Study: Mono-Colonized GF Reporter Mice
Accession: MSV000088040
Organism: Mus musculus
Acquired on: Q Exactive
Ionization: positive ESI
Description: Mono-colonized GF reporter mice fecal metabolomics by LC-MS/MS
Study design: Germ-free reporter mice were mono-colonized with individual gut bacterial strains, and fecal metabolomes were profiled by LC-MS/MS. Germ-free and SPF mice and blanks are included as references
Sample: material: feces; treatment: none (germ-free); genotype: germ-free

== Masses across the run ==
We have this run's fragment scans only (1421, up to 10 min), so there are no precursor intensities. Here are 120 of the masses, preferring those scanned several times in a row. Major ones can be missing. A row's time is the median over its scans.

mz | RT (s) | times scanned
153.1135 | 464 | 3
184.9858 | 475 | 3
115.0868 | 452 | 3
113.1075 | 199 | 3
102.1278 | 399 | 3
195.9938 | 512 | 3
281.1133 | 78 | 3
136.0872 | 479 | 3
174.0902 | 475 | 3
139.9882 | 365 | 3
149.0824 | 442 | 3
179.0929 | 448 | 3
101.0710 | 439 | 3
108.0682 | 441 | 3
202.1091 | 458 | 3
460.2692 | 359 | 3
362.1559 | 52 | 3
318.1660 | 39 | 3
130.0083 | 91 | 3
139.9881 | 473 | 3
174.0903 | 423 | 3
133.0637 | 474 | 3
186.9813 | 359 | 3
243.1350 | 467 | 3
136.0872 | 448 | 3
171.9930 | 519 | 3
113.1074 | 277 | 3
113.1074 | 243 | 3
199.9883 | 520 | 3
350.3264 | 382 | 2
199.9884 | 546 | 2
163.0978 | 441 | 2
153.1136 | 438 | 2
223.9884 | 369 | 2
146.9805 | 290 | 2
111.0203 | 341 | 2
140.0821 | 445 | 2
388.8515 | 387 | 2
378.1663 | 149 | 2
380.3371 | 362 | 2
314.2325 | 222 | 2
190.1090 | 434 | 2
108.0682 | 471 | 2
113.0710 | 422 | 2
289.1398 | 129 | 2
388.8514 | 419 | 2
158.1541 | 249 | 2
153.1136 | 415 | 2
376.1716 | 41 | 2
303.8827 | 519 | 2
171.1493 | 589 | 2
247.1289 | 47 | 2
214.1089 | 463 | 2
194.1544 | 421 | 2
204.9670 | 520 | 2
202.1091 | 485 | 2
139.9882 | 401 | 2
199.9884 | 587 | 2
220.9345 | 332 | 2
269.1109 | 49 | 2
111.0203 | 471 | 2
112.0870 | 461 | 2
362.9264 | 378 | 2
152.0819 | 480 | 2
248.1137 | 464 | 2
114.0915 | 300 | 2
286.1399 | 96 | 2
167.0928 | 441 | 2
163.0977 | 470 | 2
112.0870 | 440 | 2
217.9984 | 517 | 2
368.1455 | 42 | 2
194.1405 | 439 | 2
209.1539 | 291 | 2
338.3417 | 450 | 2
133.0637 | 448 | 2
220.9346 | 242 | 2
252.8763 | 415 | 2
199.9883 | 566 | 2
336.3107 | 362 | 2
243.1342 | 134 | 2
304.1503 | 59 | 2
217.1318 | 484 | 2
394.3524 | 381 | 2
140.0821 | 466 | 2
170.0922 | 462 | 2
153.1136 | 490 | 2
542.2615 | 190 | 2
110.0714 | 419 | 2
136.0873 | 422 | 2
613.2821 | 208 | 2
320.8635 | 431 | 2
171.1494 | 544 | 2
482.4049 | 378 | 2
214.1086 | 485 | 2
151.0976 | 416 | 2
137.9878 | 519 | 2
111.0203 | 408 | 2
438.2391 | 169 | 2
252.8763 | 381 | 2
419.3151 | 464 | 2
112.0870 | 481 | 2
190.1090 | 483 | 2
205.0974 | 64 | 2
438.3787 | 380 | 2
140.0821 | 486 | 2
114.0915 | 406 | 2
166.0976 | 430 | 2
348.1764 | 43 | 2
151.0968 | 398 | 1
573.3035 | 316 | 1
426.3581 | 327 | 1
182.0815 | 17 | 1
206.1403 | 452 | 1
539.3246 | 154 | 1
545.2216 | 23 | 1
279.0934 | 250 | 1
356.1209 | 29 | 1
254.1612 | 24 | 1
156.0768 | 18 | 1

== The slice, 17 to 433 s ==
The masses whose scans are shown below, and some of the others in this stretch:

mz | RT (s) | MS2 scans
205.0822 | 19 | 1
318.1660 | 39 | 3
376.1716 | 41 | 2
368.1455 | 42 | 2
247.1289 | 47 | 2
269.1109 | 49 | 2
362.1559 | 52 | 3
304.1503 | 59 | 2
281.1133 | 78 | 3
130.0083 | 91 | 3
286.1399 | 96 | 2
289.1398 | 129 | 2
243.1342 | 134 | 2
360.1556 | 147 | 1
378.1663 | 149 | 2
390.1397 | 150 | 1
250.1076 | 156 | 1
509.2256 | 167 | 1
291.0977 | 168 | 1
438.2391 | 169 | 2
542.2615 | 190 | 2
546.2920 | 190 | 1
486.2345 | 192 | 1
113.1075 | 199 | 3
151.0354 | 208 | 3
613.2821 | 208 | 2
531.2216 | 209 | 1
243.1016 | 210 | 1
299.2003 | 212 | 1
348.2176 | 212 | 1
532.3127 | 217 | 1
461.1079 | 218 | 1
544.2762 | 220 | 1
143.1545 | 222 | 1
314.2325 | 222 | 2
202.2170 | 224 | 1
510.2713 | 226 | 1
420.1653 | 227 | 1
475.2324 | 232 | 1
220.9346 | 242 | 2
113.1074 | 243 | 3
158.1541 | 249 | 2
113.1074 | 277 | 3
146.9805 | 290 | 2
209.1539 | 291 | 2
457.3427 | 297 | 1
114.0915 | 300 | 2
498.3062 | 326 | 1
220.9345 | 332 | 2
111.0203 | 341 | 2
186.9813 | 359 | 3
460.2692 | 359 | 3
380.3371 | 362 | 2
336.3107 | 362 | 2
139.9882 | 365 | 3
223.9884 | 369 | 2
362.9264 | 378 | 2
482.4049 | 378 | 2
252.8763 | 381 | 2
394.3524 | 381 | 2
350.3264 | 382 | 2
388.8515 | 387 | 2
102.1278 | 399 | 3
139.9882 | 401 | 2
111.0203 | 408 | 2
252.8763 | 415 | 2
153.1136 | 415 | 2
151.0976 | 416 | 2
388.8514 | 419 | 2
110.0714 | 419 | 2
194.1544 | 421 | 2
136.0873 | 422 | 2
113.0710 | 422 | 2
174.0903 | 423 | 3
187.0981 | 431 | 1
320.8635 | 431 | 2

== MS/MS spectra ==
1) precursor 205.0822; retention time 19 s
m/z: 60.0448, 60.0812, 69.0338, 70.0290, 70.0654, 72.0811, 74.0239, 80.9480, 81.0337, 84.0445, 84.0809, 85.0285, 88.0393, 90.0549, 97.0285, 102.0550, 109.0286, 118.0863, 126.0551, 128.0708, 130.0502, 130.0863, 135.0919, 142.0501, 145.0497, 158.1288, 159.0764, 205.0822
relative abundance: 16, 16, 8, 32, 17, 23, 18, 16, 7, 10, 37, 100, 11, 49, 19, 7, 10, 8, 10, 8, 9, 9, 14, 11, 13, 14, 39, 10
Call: C7H13N2O5+; most likely C7H12N2O5 as [M+H]+. No structure assigned. Estimated probability 0.95.
Candidates for C7H12N2O5 [M+H]+, with the chance of each:
aspartylalanine, CC(NC(=O)C(N)CC(=O)O)C(=O)O 16%
beta-aspartyl-alanine, CC(NC(=O)CC(N)C(=O)O)C(=O)O 14%
none of these 70%
Annotated peaks:
m/z 60.0448 C2H6NO+ (C5H7NO4 lost)
m/z 60.0812 C3H10N+ (C4H3NO5 lost)
m/z 69.0338 C4H5O+ (C3H8N2O4 lost)
m/z 70.0290 C3H4NO+ (C4H9NO4 lost)
m/z 70.0654 C4H8N+ (C3H5NO5 lost)
m/z 72.0811 C4H10N+ (C3H3NO5 lost)
m/z 74.0239 C2H4NO2+ (C5H9NO3 lost)
m/z 81.0337 C5H5O+ (C2H8N2O4 lost)
m/z 84.0445 C4H6NO+ (C3H7NO4 lost)
m/z 84.0809 C5H10N+ (C2H3NO5 lost)
m/z 85.0285 C4H5O2+ (C3H8N2O3 lost)
m/z 88.0393 C3H6NO2+ (C4H7NO3 lost)
m/z 90.0549 C3H8NO2+ (C4H5NO3 lost)
m/z 97.0285 C5H5O2+ (C2H8N2O3 lost)
m/z 102.0550 C4H8NO2+ (C3H5NO3 lost)
m/z 109.0286 C6H5O2+
m/z 118.0863 C5H12NO2+ (C2HNO3 lost)
m/z 126.0551 C6H8NO2+ (CH5NO3 lost)
m/z 128.0708 C6H10NO2+ (CH3NO3 lost)
m/z 130.0502 C5H8NO3+ (C2H5NO2 lost)
m/z 130.0863 C6H12NO2+ (CHNO3 lost)
m/z 142.0501 C6H8NO3+ (CH5NO2 lost)
m/z 145.0497 C6H9O4+ (CH4N2O lost)
m/z 159.0764 C6H11N2O3+ (CH2O2 lost)
m/z 205.0822 C7H13N2O5+ precursor

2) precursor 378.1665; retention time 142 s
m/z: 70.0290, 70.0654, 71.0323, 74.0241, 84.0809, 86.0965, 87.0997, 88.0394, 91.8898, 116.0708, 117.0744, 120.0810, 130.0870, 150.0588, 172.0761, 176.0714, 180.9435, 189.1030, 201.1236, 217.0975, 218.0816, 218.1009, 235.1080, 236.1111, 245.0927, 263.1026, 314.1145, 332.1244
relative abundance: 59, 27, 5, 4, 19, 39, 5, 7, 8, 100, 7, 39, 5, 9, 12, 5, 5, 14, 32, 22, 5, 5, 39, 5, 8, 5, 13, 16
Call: Tentatively Asp-Phe-Pro, NC(CC(=O)O)C(=O)NC(Cc1ccccc1)C(=O)N1CCCC1C(=O)O or a related isomer (C18H23N3O6, [M+H]+). Estimated probability 0.66.
Annotated peaks:
m/z 70.0290 C3H4NO+
m/z 70.0654 C4H8N+
m/z 74.0241 C2H4NO2+
m/z 84.0809 C5H10N+
m/z 86.0965 C5H12N+
m/z 88.0394 C3H6NO2+
m/z 116.0708 C5H10NO2+
m/z 120.0810 C8H10N+
m/z 130.0870 C6H12NO2+
m/z 172.0761 C11H10NO+
m/z 176.0714 C10H10NO2+
m/z 189.1030 C11H13N2O+ (C7H11NO5 lost)
m/z 201.1236 C9H17N2O3+ (C9H7NO3 lost)
m/z 217.0975 C12H13N2O2+ (C6H11NO4 lost)
m/z 218.0816 C12H12NO3+ (C6H12N2O3 lost)
m/z 235.1080 C12H15N2O3+ (C6H9NO3 lost)
m/z 245.0927 C13H13N2O3+ (C5H11NO3 lost)
m/z 263.1026 C13H15N2O4+ (C5H9NO2 lost)
m/z 314.1145 C16H16N3O4+
m/z 332.1244 C16H18N3O5+ (C2H6O lost)

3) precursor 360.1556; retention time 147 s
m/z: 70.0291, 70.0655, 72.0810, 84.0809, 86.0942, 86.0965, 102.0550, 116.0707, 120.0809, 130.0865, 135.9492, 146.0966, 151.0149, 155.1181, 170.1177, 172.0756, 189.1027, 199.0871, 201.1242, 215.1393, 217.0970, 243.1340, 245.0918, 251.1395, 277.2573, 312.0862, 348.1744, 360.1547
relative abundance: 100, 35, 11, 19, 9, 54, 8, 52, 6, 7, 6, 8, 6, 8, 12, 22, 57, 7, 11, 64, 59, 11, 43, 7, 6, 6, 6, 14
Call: Appears at about the same time as scan 2, and together they fit one molecule, C18H23N3O6, as [M+H]+ there and [M+H-H2O]+ here. The ion is then C18H22N3O5+.
Annotated peaks:
m/z 70.0291 C3H4NO+
m/z 70.0655 C4H8N+
m/z 72.0810 C4H10N+
m/z 84.0809 C5H10N+
m/z 86.0965 C5H12N+
m/z 102.0550 C4H8NO2+
m/z 116.0707 C5H10NO2+
m/z 120.0809 C8H10N+
m/z 130.0865 C6H12NO2+
m/z 146.0966 C10H12N+
m/z 155.1181 C8H15N2O+
m/z 170.1177 C9H16NO2+ (C9H6N2O3 lost)
m/z 172.0756 C11H10NO+ (C7H12N2O4 lost)
m/z 189.1027 C11H13N2O+ (C7H9NO4 lost)
m/z 199.0871 C12H11N2O+ (C6H11NO4 lost)
m/z 201.1242 C9H17N2O3+ (C9H5NO2 lost)
m/z 217.0970 C12H13N2O2+ (C6H9NO3 lost)
m/z 245.0918 C13H13N2O3+ (C5H9NO2 lost)
m/z 251.1395 C13H19N2O3+ (C5H3NO2 lost)
m/z 360.1547 C18H22N3O5+ precursor

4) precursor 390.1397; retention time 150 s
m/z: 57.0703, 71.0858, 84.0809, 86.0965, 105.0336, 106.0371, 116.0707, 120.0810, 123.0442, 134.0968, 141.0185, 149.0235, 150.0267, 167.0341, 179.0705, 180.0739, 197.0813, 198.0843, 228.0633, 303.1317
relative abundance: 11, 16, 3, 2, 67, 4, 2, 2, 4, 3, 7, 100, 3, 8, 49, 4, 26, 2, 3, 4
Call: C16H24NO10+; most likely C16H20O10 as [M+NH4]+. No structure assigned. Estimated probability 0.99. Class: Organooxygen compounds.
Candidates for C16H20O10 [M+NH4]+, with the chance of each:
O=C(OCC(O)COC1OC(C(=O)O)C(O)C(O)C1O)c1ccccc1 18%
O=C(OCC(CO)OC1OC(C(=O)O)C(O)C(O)C1O)c1ccccc1 (in silico) 12%
none of these 70%
Annotated peaks:
m/z 57.0703 C4H9+
m/z 71.0858 C5H11+
m/z 105.0336 C7H5O+
m/z 141.0185 C6H5O4+
m/z 149.0235 C8H5O3+
m/z 167.0341 C8H7O4+
m/z 179.0705 C10H11O3+
m/z 197.0813 C10H13O4+ (C6H11NO6 lost)

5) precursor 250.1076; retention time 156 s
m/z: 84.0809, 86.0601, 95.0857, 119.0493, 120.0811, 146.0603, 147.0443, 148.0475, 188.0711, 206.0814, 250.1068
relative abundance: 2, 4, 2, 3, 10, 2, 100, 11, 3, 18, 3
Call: C13H16NO4+; most likely C13H15NO4 as [M+H]+. No structure assigned. Estimated probability 0.80.
Candidates for C13H15NO4 [M+H]+, with the chance of each:
4-[[(E)-3-(4-hydroxyphenyl)prop-2-enoyl]amino]butanoic acid, O=C(O)CCCNC(=O)C=Cc1ccc(O)cc1 (in silico) 15%
none of these 85%
Annotated peaks:
m/z 120.0811 C8H10N+ (C5H6O4 lost)
m/z 147.0443 C9H7O2+ (C4H9NO2 lost)
m/z 206.0814 C11H12NO3+ (C2H4O lost)
m/z 250.1068 C13H16NO4+ precursor

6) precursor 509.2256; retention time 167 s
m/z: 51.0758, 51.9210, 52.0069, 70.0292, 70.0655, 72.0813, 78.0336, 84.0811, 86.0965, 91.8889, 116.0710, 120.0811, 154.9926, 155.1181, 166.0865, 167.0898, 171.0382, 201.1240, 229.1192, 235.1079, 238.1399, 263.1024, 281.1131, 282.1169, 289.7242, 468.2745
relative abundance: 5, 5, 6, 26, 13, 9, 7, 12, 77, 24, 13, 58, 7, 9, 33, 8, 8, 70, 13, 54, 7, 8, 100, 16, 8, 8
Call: C23H33N4O9+; most likely C23H32N4O9 as [M+H]+. No structure assigned. Estimated probability 0.95. Class: Polypeptides.
Annotated peaks:
m/z 70.0292 C3H4NO+
m/z 70.0655 C4H8N+
m/z 72.0813 C4H10N+
m/z 78.0336 C5H4N+
m/z 84.0811 C5H10N+
m/z 86.0965 C5H12N+
m/z 116.0710 C5H10NO2+
m/z 120.0811 C8H10N+
m/z 155.1181 C8H15N2O+
m/z 166.0865 C9H12NO2+
m/z 201.1240 C9H17N2O3+
m/z 229.1192 C10H17N2O4+
m/z 235.1079 C12H15N2O3+
m/z 238.1399 C8H20N3O5+
m/z 263.1024 C13H15N2O4+
m/z 281.1131 C13H17N2O5+

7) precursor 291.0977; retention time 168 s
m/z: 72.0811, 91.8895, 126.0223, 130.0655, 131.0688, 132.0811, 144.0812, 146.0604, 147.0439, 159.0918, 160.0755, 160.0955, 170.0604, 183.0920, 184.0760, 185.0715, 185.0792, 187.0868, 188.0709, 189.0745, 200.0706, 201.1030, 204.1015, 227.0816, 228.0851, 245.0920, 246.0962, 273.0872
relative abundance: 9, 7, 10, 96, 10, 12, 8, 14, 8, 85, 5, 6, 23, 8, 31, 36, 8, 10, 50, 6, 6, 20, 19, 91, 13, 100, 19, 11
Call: Level 4: C14H14N2O5 | [M+H]+.
Annotated peaks:
m/z 72.0811 C4H10N+
m/z 130.0655 C9H8N+ (C5H7NO5 lost)
m/z 132.0811 C9H10N+ (C5H5NO5 lost)
m/z 144.0812 C10H10N+ (C4H5NO5 lost)
m/z 146.0604 C9H8NO+ (C5H7NO4 lost)
m/z 147.0439 C9H7O2+ (C5H8N2O3 lost)
m/z 159.0918 C10H11N2+ (C4H4O5 lost)
m/z 160.0755 C10H10NO+ (C4H5NO4 lost)
m/z 170.0604 C11H8NO+ (C3H7NO4 lost)
m/z 183.0920 C12H11N2+ (C2H4O5 lost)
m/z 184.0760 C12H10NO+ (C2H5NO4 lost)
m/z 185.0715 C11H9N2O+ (C3H6O4 lost)
m/z 187.0868 C11H11N2O+ (C3H4O4 lost)
m/z 188.0709 C11H10NO2+ (C3H5NO3 lost)
m/z 200.0706 C12H10NO2+ (C2H5NO3 lost)
m/z 201.1030 C12H13N2O+ (C2H2O4 lost)
m/z 204.1015 C12H14NO2+ (C2HNO3 lost)
m/z 227.0816 C13H11N2O2+ (CH2O2 + H2O lost)
m/z 245.0920 C13H13N2O3+ (CH2O2 lost)
m/z 273.0872 C14H13N2O4+ (H2O lost)

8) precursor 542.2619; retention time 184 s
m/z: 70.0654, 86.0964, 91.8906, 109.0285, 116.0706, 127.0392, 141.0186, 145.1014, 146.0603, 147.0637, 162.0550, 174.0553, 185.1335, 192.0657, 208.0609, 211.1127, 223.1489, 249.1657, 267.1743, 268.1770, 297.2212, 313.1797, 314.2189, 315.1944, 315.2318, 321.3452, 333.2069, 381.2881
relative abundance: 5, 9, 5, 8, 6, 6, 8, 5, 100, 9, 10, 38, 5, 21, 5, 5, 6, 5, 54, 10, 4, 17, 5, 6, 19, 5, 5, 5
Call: Best ion formula, uncertain: C26H40NO11+. A better scan would help confirm this. Estimated probability 0.78.
Annotated peaks:
m/z 109.0285 C6H5O2+
m/z 127.0392 C6H7O3+
m/z 141.0186 C6H5O4+
m/z 145.1014 C11H13+
m/z 162.0550 C9H8NO2+
m/z 174.0553 C10H8NO2+
m/z 185.1335 C14H17+
m/z 192.0657 C10H10NO3+
m/z 208.0609 C10H10NO4+
m/z 211.1127 C15H15O+
m/z 223.1489 C17H19+
m/z 267.1743 C19H23O+
m/z 297.2212 C21H29O+
m/z 313.1797 C20H25O3+
m/z 315.1944 C20H27O3+
m/z 315.2318 C21H31O2+
m/z 333.2069 C20H29O4+

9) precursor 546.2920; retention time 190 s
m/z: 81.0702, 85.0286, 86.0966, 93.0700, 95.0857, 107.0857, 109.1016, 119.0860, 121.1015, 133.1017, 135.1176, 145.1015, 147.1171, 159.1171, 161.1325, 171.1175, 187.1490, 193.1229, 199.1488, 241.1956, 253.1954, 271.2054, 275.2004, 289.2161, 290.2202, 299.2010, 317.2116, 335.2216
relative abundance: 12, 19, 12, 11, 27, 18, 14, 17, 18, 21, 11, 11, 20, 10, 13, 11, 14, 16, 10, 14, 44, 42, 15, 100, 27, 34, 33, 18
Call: C26H44NO11+; most likely C26H40O11 as [M+NH4]+. No structure assigned. Estimated probability 0.98.
Annotated peaks:
m/z 81.0702 C6H9+
m/z 85.0286 C4H5O2+
m/z 93.0700 C7H9+
m/z 95.0857 C7H11+
m/z 107.0857 C8H11+
m/z 109.1016 C8H13+
m/z 119.0860 C9H11+
m/z 121.1015 C9H13+
m/z 133.1017 C10H13+
m/z 135.1176 C10H15+
m/z 145.1015 C11H13+
m/z 147.1171 C11H15+
m/z 159.1171 C12H15+
m/z 161.1325 C12H17+
m/z 171.1175 C13H15+
m/z 187.1490 C14H19+
m/z 193.1229 C12H17O2+
m/z 199.1488 C15H19+
m/z 241.1956 C18H25+
m/z 253.1954 C19H25+
m/z 271.2054 C19H27O+
m/z 275.2004 C18H27O2+
m/z 289.2161 C19H29O2+
m/z 299.2010 C20H27O2+
m/z 317.2116 C20H29O3+
m/z 335.2216 C20H31O4+

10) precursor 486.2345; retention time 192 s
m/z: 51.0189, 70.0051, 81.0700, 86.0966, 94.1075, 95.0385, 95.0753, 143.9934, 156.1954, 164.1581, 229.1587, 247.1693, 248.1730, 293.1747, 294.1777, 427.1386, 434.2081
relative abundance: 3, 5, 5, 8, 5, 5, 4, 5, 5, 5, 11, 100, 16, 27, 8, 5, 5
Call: Best ion formula, uncertain: C23H36NO10+. Estimated probability 0.75.
Annotated peaks:
m/z 81.0700 C6H9+
m/z 229.1587 C16H21O+
m/z 247.1693 C16H23O2+
m/z 293.1747 C17H25O4+ (C6H11NO6 lost)

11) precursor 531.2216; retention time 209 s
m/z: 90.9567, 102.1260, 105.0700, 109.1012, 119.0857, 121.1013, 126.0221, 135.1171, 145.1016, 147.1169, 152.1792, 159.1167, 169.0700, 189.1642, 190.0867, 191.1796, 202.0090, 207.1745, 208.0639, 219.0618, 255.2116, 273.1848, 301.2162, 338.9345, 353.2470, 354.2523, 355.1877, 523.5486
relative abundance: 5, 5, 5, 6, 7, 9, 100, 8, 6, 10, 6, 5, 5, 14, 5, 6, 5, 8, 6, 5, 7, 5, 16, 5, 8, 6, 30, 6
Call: Losses from the precursor: C6H8O6 to 355.1877. Small ions: 147.1169 C11H15+, 145.1016 C11H13+, 135.1171 C10H15+, 121.1013 C9H13+, 119.0857 C9H11+, 109.1012 C8H13+, 105.0700 C8H9+. No formula scored well. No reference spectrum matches.

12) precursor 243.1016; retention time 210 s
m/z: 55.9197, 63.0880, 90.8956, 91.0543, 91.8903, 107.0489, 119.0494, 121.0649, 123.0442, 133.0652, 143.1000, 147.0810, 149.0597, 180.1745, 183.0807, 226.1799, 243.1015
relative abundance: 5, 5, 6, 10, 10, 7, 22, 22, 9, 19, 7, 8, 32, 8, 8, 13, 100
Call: Tentatively Pinostilbene, COc1cc(O)cc(C=Cc2ccc(O)cc2)c1 or a related isomer (C15H14O3, [M+H]+). Estimated probability 0.56. Class: Stilbenes.
Candidates for C15H14O3 [M+H]+, with the chance of each:
Pinostilbene, COc1cc(O)cc(C=Cc2ccc(O)cc2)c1 25%
Desoxyrhapontigenin, COc1ccc(C=Cc2cc(O)cc(O)c2)cc1 8%
Equol, Oc1ccc(C2COc3cc(O)ccc3C2)cc1 4%
5-[(E)-2-(4-hydroxyphenyl)prop-1-enyl]benzene-1,3-diol, CC(=Cc1cc(O)cc(O)c1)c1ccc(O)cc1 4%
none of these 59%
Annotated peaks:
m/z 91.0543 C7H7+ (C8H8O3 lost)
m/z 107.0489 C7H7O+ (C8H8O2 lost)
m/z 119.0494 C8H7O+ (C7H8O2 lost)
m/z 121.0649 C8H9O+ (C7H6O2 lost)
m/z 123.0442 C7H7O2+ (C8H8O lost)
m/z 133.0652 C9H9O+ (C6H6O2 lost)
m/z 147.0810 C10H11O+ (C5H4O2 lost)
m/z 149.0597 C9H9O2+ (C6H6O lost)
m/z 183.0807 C13H11O+ (C2H4O2 lost)
m/z 243.1015 C15H15O3+ precursor

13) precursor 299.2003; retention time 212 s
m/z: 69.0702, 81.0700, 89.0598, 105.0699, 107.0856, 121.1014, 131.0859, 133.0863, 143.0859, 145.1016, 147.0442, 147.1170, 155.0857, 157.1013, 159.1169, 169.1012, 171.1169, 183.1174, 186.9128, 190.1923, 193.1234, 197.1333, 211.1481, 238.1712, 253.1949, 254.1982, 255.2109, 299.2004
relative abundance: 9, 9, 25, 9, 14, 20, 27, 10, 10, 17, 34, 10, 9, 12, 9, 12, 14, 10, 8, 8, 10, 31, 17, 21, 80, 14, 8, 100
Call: Composition C20H27O2+; not identified further. Estimated probability 1.00.
Annotated peaks:
m/z 69.0702 C5H9+
m/z 81.0700 C6H9+
m/z 105.0699 C8H9+ (C12H18O2 lost)
m/z 107.0856 C8H11+ (C12H16O2 lost)
m/z 121.1014 C9H13+ (C11H14O2 lost)
m/z 131.0859 C10H11+ (C10H16O2 lost)
m/z 143.0859 C11H11+ (C9H16O2 lost)
m/z 145.1016 C11H13+ (C9H14O2 lost)
m/z 147.0442 C9H7O2+ (C11H20 lost)
m/z 147.1170 C11H15+ (C9H12O2 lost)
m/z 155.0857 C12H11+ (C8H16O2 lost)
m/z 157.1013 C12H13+ (C8H14O2 lost)
m/z 159.1169 C12H15+ (C8H12O2 lost)
m/z 169.1012 C13H13+ (C7H14O2 lost)
m/z 171.1169 C13H15+ (C7H12O2 lost)
m/z 183.1174 C14H15+ (C6H12O2 lost)
m/z 193.1234 C12H17O2+ (C8H10 lost)
m/z 197.1333 C15H17+ (C5H10O2 lost)
m/z 211.1481 C16H19+ (C4H8O2 lost)
m/z 238.1712 C18H22+•
m/z 253.1949 C19H25+ (CH2O2 lost)
m/z 255.2109 C19H27+ (CO2 lost)
m/z 299.2004 C20H27O2+ precursor

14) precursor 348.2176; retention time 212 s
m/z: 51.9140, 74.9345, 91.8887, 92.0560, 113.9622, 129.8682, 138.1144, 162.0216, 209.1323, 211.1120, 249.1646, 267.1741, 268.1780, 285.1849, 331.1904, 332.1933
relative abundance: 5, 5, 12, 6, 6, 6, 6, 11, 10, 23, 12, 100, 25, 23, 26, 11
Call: Best ion formula, uncertain: C20H30NO4+. This ion alone may not settle the call. Estimated probability 0.84.
Annotated peaks:
m/z 249.1646 C19H21+
m/z 267.1741 C19H23O+
m/z 285.1849 C19H25O2+ (CH5NO2 lost)
m/z 331.1904 C20H27O4+ (NH3 lost)

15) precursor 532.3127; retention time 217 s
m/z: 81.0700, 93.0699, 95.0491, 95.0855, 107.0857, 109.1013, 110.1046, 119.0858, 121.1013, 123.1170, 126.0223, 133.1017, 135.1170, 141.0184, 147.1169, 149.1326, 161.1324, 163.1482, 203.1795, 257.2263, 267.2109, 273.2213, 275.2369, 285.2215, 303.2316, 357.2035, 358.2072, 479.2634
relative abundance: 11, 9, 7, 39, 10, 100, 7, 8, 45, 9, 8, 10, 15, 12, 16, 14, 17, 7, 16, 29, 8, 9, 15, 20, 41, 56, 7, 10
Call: C26H46NO10+; most likely C26H42O10 as [M+NH4]+. No structure assigned. Estimated probability 0.76.
Annotated peaks:
m/z 81.0700 C6H9+
m/z 93.0699 C7H9+
m/z 95.0491 C6H7O+
m/z 95.0855 C7H11+
m/z 107.0857 C8H11+
m/z 109.1013 C8H13+
m/z 119.0858 C9H11+
m/z 121.1013 C9H13+
m/z 123.1170 C9H15+
m/z 133.1017 C10H13+
m/z 135.1170 C10H15+
m/z 141.0184 C6H5O4+
m/z 147.1169 C11H15+
m/z 149.1326 C11H17+
m/z 161.1324 C12H17+
m/z 163.1482 C12H19+
m/z 203.1795 C15H23+
m/z 257.2263 C19H29+
m/z 267.2109 C20H27+
m/z 273.2213 C19H29O+
m/z 275.2369 C19H31O+
m/z 285.2215 C20H29O+
m/z 303.2316 C20H31O2+
m/z 479.2634 C26H39O8+ (2 H2O + NH3 lost)

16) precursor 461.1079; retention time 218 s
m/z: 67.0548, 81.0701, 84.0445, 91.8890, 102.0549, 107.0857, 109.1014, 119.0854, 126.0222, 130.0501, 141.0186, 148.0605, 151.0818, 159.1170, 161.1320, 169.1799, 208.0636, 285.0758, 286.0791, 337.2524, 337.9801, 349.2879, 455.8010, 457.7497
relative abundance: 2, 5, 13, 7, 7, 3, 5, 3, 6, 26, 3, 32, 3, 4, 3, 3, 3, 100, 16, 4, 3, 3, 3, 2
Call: C22H21O11+; most likely C22H20O11 as [M+H]+. No structure assigned. Estimated probability 0.73.
Annotated peaks:
m/z 81.0701 C6H9+
m/z 109.1014 C8H13+
m/z 285.0758 C16H13O5+ (C6H8O6 lost)

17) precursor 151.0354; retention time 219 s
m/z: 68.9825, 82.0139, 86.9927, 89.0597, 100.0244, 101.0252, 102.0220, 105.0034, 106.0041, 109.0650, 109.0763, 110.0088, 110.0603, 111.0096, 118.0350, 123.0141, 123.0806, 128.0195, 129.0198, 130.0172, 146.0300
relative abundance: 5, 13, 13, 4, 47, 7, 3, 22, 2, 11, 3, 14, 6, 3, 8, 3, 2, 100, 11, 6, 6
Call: Likely magnesium adduct ion: MgC5H7N2O2+. Estimated probability 0.79.

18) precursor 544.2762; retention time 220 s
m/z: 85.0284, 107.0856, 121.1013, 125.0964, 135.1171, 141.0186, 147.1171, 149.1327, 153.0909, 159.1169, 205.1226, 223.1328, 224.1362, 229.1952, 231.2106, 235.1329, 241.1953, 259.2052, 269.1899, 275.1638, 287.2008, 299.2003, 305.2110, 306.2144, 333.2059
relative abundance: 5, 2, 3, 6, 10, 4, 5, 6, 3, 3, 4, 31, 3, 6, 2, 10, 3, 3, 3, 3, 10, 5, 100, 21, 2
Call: Best ion formula, uncertain: C26H42NO11+. Estimated probability 0.69.
Annotated peaks:
m/z 85.0284 C4H5O2+
m/z 125.0964 C8H13O+
m/z 135.1171 C10H15+
m/z 147.1171 C11H15+
m/z 149.1327 C11H17+
m/z 223.1328 C13H19O3+
m/z 229.1952 C17H25+
m/z 235.1329 C14H19O3+
m/z 287.2008 C19H27O2+
m/z 299.2003 C20H27O2+
m/z 305.2110 C19H29O3+

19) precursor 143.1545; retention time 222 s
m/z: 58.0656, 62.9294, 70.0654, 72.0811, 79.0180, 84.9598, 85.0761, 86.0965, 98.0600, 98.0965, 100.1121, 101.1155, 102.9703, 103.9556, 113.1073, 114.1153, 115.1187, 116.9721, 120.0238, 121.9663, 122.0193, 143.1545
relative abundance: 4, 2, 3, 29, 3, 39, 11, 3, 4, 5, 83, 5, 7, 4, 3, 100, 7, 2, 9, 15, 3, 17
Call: C8H19N2+; most likely C8H18N2 as [M+H]+. No structure assigned. Estimated probability 0.74.
Annotated peaks:
m/z 72.0811 C4H10N+ (C4H9N lost)
m/z 85.0761 C4H9N2+ (C4H10 lost)
m/z 98.0965 C6H12N+ (C2H7N lost)
m/z 100.1121 C6H14N+ (C2H5N lost)
m/z 143.1545 C8H19N2+ precursor

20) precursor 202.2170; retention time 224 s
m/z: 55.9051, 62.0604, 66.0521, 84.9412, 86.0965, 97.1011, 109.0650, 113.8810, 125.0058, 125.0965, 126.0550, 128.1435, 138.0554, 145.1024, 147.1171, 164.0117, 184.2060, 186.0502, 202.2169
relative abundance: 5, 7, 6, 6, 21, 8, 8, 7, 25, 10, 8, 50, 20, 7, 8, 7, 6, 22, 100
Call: Best ion formula, uncertain: C12H28NO+.

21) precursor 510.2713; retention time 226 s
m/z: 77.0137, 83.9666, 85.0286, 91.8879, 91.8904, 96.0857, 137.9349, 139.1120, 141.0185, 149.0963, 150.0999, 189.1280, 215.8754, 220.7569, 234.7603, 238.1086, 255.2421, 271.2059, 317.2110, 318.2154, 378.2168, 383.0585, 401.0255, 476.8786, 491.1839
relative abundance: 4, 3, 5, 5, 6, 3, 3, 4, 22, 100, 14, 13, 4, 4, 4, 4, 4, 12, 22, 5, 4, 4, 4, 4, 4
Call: Best ion formula, uncertain: C26H40NO9+. A better scan would help confirm this. Estimated probability 0.61.
Annotated peaks:
m/z 85.0286 C4H5O2+
m/z 141.0185 C6H5O4+
m/z 149.0963 C10H13O+
m/z 189.1280 C13H17O+
m/z 238.1086 C12H16NO4+
m/z 271.2059 C19H27O+
m/z 317.2110 C20H29O3+ (C6H11NO6 lost)

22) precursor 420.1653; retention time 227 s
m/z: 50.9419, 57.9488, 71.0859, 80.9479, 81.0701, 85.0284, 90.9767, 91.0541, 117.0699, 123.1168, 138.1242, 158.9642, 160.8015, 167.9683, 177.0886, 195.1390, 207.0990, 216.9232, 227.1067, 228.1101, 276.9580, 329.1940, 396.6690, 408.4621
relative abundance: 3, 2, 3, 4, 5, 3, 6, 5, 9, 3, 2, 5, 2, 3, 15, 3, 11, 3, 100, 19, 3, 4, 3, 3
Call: C21H26NO8+; most likely C21H22O8 as [M+NH4]+. No structure assigned. Estimated probability 0.87.
Candidates for C21H22O8 [M+NH4]+, with the chance of each:
O=C(O)C1OC(Oc2ccc3c(c2)OCC(c2ccccc2)C3)C(O)C(O)C1O (in silico) 16%
none of these 84%
Annotated peaks:
m/z 81.0701 C6H9+
m/z 91.0541 C7H7+
m/z 117.0699 C9H9+
m/z 227.1067 C15H15O2+ (C6H11NO6 lost)

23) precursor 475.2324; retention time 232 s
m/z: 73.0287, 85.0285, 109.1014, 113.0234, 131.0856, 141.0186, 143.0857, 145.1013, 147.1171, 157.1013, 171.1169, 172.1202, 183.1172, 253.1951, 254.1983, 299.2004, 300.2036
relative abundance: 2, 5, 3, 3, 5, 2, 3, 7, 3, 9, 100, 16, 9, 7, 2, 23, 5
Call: C26H35O8+; most likely C26H34O8 as [M+H]+. No structure assigned. Estimated probability 0.91.
Annotated peaks:
m/z 85.0285 C4H5O2+
m/z 131.0856 C10H11+
m/z 145.1013 C11H13+
m/z 157.1013 C12H13+
m/z 171.1169 C13H15+
m/z 183.1172 C14H15+
m/z 253.1951 C19H25+
m/z 299.2004 C20H27O2+ (C6H8O6 lost)

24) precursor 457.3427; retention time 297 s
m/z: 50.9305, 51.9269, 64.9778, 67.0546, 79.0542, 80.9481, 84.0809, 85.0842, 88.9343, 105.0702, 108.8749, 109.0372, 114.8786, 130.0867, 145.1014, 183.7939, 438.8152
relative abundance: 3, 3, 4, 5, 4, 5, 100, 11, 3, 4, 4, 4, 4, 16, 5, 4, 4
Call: Small ions: 130.0867 C6H12NO2+, 84.0809 C5H10N+, 67.0546 C5H7+. Possible markers: 84.0809 (lysine or pipecolate immonium). Candidate ion formulas, none certain: C28H45N2O3+ 0.29. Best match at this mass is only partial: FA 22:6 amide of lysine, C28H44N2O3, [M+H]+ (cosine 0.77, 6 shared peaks).

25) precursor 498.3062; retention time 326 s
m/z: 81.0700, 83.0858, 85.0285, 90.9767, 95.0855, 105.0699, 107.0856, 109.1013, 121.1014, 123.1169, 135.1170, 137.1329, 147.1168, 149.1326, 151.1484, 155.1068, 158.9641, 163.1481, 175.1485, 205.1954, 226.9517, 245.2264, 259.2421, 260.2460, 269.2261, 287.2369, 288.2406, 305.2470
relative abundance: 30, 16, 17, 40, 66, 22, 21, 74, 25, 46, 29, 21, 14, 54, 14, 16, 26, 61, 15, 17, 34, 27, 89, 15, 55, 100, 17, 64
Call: C26H44NO8+; most likely C26H40O8 as [M+NH4]+. No structure assigned. Estimated probability 0.93.
Annotated peaks:
m/z 81.0700 C6H9+
m/z 83.0858 C6H11+
m/z 85.0285 C4H5O2+
m/z 95.0855 C7H11+
m/z 105.0699 C8H9+
m/z 107.0856 C8H11+
m/z 109.1013 C8H13+
m/z 121.1014 C9H13+
m/z 123.1169 C9H15+
m/z 135.1170 C10H15+
m/z 137.1329 C10H17+
m/z 147.1168 C11H15+
m/z 149.1326 C11H17+
m/z 151.1484 C11H19+
m/z 155.1068 C9H15O2+
m/z 163.1481 C12H19+
m/z 175.1485 C13H19+
m/z 205.1954 C15H25+
m/z 245.2264 C18H29+
m/z 259.2421 C19H31+
m/z 269.2261 C20H29+
m/z 287.2369 C20H31O+
m/z 305.2470 C20H33O2+ (C6H11NO6 lost)

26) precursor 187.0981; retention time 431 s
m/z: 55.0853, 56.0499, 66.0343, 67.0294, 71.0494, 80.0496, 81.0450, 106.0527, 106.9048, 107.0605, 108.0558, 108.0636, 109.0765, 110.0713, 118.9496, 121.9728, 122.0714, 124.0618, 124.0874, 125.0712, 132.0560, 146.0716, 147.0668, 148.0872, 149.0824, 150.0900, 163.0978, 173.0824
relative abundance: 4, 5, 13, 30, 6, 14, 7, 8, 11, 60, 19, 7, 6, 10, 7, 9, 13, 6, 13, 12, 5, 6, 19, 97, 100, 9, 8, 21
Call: Best ion formula, uncertain: C10H11N4+. Estimated probability 0.56.
Annotated peaks:
m/z 56.0499 C3H6N+ (C7H5N3 lost)
m/z 66.0343 C4H4N+ (C6H7N3 lost)
m/z 67.0294 C3H3N2+ (C7H8N2 lost)
m/z 80.0496 C5H6N+ (C5H5N3 lost)
m/z 81.0450 C4H5N2+ (C6H6N2 lost)
m/z 107.0605 C6H7N2+ (C4H4N2 lost)
m/z 108.0558 C5H6N3+ (C5H5N lost)
m/z 109.0765 C6H9N2+ (C4H2N2 lost)
m/z 110.0713 C5H8N3+ (C5H3N lost)
m/z 122.0714 C6H8N3+ (C4H3N lost)
m/z 132.0560 C7H6N3+ (C3H5N lost)
m/z 146.0716 C8H8N3+ (C2H3N lost)
m/z 147.0668 C7H7N4+ (C3H4 lost)
m/z 148.0872 C8H10N3+ (C2HN lost)
m/z 149.0824 C7H9N4+ (C3H2 lost)
m/z 173.0824 C9H9N4+ (CH2 lost)

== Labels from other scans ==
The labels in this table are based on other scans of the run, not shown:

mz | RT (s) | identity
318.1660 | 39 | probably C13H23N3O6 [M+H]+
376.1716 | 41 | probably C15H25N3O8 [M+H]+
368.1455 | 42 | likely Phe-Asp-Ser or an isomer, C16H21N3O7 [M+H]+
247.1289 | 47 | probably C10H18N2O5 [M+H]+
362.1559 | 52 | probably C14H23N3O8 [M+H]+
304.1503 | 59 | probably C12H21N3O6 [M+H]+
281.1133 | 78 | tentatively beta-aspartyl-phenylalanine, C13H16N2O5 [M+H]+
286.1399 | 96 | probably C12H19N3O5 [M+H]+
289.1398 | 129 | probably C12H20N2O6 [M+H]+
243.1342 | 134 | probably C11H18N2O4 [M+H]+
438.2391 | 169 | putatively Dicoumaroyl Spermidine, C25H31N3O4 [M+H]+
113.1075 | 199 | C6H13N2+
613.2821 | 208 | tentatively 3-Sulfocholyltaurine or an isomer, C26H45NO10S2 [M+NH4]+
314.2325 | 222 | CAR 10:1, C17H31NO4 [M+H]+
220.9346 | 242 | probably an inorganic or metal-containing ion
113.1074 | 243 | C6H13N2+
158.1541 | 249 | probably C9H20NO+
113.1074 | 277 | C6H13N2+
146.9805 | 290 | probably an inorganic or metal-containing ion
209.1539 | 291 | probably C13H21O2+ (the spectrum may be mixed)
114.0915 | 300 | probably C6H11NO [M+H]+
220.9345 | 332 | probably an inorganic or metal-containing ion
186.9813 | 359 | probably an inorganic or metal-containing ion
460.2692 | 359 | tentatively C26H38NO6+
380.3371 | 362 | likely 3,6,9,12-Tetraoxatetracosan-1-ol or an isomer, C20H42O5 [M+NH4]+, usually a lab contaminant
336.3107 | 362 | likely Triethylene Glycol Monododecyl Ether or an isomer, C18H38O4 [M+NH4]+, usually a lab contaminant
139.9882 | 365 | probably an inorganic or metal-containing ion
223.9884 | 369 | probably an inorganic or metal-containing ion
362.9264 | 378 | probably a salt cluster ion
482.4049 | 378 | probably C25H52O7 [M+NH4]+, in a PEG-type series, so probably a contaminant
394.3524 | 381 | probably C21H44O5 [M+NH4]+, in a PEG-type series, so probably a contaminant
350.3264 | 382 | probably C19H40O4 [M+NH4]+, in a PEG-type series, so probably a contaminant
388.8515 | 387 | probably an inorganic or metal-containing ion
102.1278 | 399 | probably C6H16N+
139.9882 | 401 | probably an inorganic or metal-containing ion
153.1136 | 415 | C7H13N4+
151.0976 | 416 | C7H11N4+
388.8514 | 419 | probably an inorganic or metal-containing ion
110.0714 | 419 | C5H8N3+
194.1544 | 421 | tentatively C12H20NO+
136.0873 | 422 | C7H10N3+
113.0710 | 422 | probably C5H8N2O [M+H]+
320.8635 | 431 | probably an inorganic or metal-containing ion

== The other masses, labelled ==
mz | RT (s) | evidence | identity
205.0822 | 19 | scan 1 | probably C7H12N2O5 [M+H]+
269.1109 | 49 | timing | probably [M+Na]+ of the molecule that gives 247.1289 (C10H18N2O5)
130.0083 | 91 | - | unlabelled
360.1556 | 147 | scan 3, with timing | probably [M+H-H2O]+ of the molecule that gives 378.1663 (tentatively Asp-Phe-Pro or an isomer)
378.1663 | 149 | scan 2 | tentatively Asp-Phe-Pro or an isomer, C18H23N3O6 [M+H]+
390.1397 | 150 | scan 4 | probably C16H20O10 [M+NH4]+
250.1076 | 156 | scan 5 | probably C13H15NO4 [M+H]+
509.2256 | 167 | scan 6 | probably C23H32N4O9 [M+H]+
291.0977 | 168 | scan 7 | probably C14H14N2O5 [M+H]+
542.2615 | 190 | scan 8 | tentatively C26H40NO11+
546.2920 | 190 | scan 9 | probably C26H40O11 [M+NH4]+
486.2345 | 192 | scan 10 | tentatively C23H36NO10+
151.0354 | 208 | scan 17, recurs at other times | probably a magnesium adduct ion (perhaps background, or a peak's tail)
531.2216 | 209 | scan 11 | unlabelled
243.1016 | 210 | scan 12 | tentatively Pinostilbene or an isomer, C15H14O3 [M+H]+
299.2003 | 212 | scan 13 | C20H27O2+
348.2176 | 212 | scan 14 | tentatively C20H30NO4+
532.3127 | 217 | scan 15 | probably C26H42O10 [M+NH4]+
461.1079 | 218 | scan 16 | probably C22H20O11 [M+H]+
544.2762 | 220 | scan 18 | tentatively C26H42NO11+
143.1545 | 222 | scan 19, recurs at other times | probably C8H18N2 [M+H]+ (perhaps background, or a peak's tail)
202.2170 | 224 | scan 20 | tentatively C12H28NO+
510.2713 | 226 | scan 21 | tentatively C26H40NO9+
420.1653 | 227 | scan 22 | probably C21H22O8 [M+NH4]+
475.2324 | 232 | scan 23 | probably C26H34O8 [M+H]+
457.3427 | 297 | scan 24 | unlabelled
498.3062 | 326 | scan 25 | probably C26H40O8 [M+NH4]+
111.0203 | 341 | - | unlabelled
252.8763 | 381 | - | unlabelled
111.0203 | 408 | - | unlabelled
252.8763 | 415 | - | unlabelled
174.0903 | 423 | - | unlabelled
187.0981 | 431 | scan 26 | tentatively C10H11N4+

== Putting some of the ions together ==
- At 47 s, 2 masses probably come from one molecule, C10H18N2O5: 247.1289 [M+H]+ and 269.1109 [M+Na]+.
- At 149 s, 2 masses probably come from one molecule, tentatively Asp-Phe-Pro or an isomer (C18H23N3O6): 378.1663 [M+H]+ and 360.1556 [M+H-H2O]+.